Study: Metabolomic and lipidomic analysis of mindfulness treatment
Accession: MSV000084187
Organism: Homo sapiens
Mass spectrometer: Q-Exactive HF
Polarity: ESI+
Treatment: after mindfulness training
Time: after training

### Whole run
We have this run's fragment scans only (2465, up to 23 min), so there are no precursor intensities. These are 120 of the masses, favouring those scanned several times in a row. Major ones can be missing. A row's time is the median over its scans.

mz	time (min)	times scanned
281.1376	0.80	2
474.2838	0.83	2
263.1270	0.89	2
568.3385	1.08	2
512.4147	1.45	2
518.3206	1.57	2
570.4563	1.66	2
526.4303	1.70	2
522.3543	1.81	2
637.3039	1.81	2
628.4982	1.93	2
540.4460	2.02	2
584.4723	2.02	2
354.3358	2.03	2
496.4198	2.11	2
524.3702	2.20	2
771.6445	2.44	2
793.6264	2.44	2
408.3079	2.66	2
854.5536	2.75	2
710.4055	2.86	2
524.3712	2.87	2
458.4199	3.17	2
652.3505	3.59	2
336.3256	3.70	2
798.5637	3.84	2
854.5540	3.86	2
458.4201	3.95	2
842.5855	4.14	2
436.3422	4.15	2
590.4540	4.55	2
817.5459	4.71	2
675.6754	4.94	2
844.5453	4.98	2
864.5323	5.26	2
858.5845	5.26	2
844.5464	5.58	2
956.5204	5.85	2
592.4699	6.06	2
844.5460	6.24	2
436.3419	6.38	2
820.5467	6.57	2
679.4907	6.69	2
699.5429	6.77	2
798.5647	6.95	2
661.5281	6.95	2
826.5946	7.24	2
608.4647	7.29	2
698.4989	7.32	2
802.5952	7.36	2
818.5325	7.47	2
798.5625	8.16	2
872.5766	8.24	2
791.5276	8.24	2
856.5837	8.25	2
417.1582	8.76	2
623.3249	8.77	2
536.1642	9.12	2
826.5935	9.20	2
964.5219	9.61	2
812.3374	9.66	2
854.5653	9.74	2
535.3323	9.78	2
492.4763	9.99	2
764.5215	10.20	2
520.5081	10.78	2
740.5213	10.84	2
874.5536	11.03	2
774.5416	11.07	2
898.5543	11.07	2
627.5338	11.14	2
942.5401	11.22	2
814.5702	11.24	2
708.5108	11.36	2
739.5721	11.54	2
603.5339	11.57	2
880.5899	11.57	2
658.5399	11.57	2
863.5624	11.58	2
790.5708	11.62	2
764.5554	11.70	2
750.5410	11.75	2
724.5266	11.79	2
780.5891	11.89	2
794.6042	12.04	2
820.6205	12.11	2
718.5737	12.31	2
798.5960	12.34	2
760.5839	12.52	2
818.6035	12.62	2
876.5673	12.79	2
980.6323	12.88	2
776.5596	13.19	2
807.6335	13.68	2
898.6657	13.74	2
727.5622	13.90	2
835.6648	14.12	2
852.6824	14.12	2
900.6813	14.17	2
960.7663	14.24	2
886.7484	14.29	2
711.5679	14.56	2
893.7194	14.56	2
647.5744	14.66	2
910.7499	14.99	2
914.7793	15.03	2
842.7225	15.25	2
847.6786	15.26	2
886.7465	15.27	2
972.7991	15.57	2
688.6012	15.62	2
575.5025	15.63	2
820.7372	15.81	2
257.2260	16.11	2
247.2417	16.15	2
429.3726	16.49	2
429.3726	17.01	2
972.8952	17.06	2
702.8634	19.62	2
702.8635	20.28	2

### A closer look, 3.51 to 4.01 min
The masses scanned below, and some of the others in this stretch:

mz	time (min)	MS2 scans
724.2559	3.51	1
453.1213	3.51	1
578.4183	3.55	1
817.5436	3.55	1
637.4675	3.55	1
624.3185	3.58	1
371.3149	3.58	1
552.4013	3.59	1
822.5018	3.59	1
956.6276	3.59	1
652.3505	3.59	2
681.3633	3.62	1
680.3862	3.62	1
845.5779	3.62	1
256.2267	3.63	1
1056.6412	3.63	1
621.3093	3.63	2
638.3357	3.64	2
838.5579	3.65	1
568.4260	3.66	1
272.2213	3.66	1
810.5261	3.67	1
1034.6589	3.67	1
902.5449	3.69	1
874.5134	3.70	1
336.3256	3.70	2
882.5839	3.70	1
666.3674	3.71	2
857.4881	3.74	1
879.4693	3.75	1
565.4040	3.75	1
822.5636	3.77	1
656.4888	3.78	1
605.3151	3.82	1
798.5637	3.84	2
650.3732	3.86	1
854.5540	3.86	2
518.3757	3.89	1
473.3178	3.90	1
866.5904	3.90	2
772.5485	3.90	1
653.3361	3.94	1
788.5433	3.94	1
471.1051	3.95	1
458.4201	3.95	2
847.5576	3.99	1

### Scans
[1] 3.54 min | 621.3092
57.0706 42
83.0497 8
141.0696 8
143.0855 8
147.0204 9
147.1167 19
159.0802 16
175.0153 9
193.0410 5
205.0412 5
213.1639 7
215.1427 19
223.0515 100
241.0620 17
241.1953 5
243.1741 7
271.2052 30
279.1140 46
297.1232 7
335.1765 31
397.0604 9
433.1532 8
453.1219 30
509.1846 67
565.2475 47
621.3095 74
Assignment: Likely formula C33H50O7P2 ([M+H]+, ion C33H51O7P2+). Estimated probability 0.98. Likely class: Benzene and substituted derivatives.

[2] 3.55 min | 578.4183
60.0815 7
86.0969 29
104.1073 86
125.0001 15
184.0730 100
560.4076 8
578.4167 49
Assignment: Fragments are those of a lysophosphatidylcholine. Mass fits LPC 22:1, C30H60NO7P, as [M+H]+.

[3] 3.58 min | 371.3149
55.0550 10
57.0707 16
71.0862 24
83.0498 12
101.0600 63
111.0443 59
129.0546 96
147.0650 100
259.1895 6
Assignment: Putatively Di(2-ethylhexyl) adipate (C22H42O4, [M+H]+): C(CC)(CCCC)COC(=O)CCCCC(=O)OCC(CC)CCCC

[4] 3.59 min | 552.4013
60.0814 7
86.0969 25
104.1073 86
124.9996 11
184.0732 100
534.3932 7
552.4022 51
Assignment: lysophosphatidylcholine; LPC 20:0; C28H58NO7P; [M+H]+.

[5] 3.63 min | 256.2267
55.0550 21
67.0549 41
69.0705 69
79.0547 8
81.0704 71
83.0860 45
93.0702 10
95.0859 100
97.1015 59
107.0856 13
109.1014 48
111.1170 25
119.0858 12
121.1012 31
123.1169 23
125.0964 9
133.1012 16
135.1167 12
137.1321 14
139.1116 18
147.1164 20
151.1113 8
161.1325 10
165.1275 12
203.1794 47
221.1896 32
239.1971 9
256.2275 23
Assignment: Composition C15H30NO2+; not identified further. Estimated probability 1.00.

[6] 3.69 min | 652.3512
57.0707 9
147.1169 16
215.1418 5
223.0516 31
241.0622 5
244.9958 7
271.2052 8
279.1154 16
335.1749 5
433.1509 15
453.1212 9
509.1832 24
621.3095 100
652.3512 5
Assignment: Fragments with one fitting formula: 147.1169 C11H15+, 57.0707 C4H9+. Tentative formulas, best first: C34H54NO9S+, score 0.44.

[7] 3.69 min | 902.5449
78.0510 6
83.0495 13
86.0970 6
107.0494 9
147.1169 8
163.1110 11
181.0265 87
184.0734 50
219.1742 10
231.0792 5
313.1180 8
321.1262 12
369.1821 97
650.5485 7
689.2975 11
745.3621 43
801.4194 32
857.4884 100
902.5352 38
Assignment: Losses from the precursor: C2H7N to 857.4884. Fragments with one fitting formula: 147.1169 C11H15+, 107.0494 C7H7O+, 86.0970 C5H12N+, 83.0495 C5H7O+.

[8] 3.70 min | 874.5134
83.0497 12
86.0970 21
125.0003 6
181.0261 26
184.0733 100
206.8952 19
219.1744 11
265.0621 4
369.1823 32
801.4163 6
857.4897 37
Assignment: Losses from the precursor: NH3 to 857.4897. Fragments with one fitting formula: 86.0970 C5H12N+, 83.0497 C5H7O+.

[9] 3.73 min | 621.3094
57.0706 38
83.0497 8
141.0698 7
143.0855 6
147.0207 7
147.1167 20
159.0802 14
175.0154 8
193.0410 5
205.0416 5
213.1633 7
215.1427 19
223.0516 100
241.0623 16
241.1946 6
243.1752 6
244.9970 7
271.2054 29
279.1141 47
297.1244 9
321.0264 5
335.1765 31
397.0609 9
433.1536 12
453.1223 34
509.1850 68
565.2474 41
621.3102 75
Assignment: Level 3: related to the [M+H]+ ion of Bis (2,4-di-tert-butylphenyl) pentaerythritol diphosphite, CC(C)(C)c1ccc(OP2OCC3(CO2)COP(Oc2ccc(C(C)(C)C)cc2C(C)(C)C)OC3)c(C(C)(C)C)c1, with +O (+15.9949 Da). Formula C33H50O7P2, [M+H]+. The link is tentative.

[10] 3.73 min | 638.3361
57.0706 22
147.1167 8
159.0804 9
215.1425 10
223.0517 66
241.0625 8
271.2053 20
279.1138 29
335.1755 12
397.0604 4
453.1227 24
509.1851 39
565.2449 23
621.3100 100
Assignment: [M+NH4]+ of C33H50O7P2; best candidate, uncertain: CC(C)(C)c1ccc(OP2OCC3(CO2)COP(=O)(Oc2ccc(C(C)(C)C)cc2C(C)(C)C)OC3)c(C(C)(C)C)c1. Estimated probability 0.55.
Candidates for C33H50O7P2 [M+NH4]+, with the chance of each: CC(C)(C)c1ccc(OP2OCC3(CO2)COP(=O)(Oc2ccc(C(C)(C)C)cc2C(C)(C)C)OC3)c(C(C)(C)C)c1, p=55% | not listed, p=45%

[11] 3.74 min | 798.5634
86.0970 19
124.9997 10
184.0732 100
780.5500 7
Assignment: Lipid PC 36:4;O (C44H80NO9P, [M+H]+); chains and positions are not fixed. Estimated probability 0.97.

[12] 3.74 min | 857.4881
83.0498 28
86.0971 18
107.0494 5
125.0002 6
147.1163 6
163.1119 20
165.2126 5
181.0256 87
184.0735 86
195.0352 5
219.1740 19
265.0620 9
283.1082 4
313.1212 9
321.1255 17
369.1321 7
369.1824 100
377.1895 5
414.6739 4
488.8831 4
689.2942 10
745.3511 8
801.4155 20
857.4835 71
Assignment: Fragments with one fitting formula: 107.0494 C7H7O+, 86.0971 C5H12N+, 83.0498 C5H7O+.

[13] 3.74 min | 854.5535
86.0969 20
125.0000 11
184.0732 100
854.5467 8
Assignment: Tentatively the lipid PC 38:6;O3 (C46H80NO11P, [M+H]+). Estimated probability 0.64.

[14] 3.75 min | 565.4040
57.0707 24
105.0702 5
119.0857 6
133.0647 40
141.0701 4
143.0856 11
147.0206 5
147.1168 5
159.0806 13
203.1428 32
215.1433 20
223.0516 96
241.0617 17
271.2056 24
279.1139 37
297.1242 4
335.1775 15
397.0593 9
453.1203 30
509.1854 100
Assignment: Composition C40H53O2+; not identified further. This scan alone may not settle the call. Some main peaks are unassigned, so the spectrum may be mixed.

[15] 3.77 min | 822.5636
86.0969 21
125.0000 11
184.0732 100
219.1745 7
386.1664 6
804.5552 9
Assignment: Likely formula C46H80NO9P ([M+H]+, ion C46H81NO9P+). Estimated probability 0.89. Likely class: Glycerophospholipids.

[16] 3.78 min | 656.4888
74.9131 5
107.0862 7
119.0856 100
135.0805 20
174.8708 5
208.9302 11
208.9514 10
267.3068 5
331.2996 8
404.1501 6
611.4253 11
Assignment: Fragments with one fitting formula: 119.0856 C9H11+, 107.0862 C8H11+. Tentative formulas, best first: C40H66NO6+, score 0.46; C37H70NO6S+, score 0.10.

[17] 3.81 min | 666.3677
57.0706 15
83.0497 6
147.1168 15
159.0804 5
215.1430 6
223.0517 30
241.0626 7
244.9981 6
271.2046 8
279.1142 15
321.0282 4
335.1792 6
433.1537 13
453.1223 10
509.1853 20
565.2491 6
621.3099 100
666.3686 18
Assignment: Fragments with one fitting formula: 147.1168 C11H15+, 83.0497 C5H7O+, 57.0706 C4H9+.

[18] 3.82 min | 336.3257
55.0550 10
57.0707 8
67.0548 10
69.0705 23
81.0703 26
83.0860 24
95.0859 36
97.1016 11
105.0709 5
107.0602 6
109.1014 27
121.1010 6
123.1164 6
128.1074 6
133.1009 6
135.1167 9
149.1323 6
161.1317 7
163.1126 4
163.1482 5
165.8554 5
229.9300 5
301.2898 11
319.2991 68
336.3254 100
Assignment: Composition C22H42NO+; not identified further. Estimated probability 0.99.

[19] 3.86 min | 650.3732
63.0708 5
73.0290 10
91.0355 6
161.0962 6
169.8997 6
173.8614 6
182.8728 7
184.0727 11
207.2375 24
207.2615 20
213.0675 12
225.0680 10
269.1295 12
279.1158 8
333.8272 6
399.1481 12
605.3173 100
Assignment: Losses from the precursor: C2H7N to 605.3173. Fragments with one fitting formula: 73.0290 C3H5O2+.

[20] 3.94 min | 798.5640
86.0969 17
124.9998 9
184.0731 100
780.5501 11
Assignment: Lipid PC 36:4;O (C44H80NO9P, [M+H]+); chains and positions are not fixed. Estimated probability 0.97.

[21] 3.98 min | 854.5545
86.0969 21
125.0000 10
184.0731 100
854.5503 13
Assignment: Tentatively the lipid PC 38:6;O3 (C46H80NO11P, [M+H]+). Estimated probability 0.64.

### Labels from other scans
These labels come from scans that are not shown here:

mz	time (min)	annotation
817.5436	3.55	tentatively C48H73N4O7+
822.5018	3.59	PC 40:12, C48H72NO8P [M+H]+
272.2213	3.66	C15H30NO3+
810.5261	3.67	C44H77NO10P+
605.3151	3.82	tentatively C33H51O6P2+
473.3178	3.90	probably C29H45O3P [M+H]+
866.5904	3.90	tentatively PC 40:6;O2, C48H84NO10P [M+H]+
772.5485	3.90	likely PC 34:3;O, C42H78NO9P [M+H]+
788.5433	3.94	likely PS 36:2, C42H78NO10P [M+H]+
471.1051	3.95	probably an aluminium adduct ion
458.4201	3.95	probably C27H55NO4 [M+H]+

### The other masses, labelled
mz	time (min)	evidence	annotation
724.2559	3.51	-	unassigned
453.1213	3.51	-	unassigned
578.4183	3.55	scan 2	LPC 22:1, C30H60NO7P [M+H]+
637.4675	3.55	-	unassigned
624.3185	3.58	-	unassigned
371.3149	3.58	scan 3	putatively Di(2-ethylhexyl) adipate, C22H42O4 [M+H]+, usually a lab contaminant
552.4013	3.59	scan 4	LPC 20:0, C28H58NO7P [M+H]+
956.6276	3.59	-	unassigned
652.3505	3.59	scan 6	unassigned
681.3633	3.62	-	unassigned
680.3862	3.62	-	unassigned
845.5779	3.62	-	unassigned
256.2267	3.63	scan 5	C15H30NO2+
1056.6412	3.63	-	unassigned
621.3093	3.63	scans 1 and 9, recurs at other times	probably C33H50O7P2 [M+H]+ (perhaps background, or a peak's tail)
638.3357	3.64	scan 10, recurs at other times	tentatively CC(C)(C)c1ccc(OP2OCC3(CO2)COP(=O)(Oc2ccc(C(C)(C)C)cc2C(C)(C)C)OC3)c(C(C)(C)C)c1, C33H50O7P2 [M+NH4]+, usually a lab contaminant (perhaps background, or a peak's tail)
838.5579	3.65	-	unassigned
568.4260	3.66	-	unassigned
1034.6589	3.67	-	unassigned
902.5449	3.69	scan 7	unassigned
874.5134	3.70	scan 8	unassigned
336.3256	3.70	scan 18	C22H42NO+
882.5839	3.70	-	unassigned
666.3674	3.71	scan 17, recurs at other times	unassigned (perhaps background, or a peak's tail)
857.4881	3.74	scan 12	unassigned
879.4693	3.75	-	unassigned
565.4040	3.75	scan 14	probably C40H53O2+ (the spectrum may be mixed)
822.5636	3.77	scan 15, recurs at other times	probably C46H80NO9P [M+H]+ (perhaps background, or a peak's tail)
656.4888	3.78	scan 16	unassigned
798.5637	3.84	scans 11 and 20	PC 36:4;O, C44H80NO9P [M+H]+
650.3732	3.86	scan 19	unassigned
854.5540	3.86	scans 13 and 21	tentatively PC 38:6;O3, C46H80NO11P [M+H]+
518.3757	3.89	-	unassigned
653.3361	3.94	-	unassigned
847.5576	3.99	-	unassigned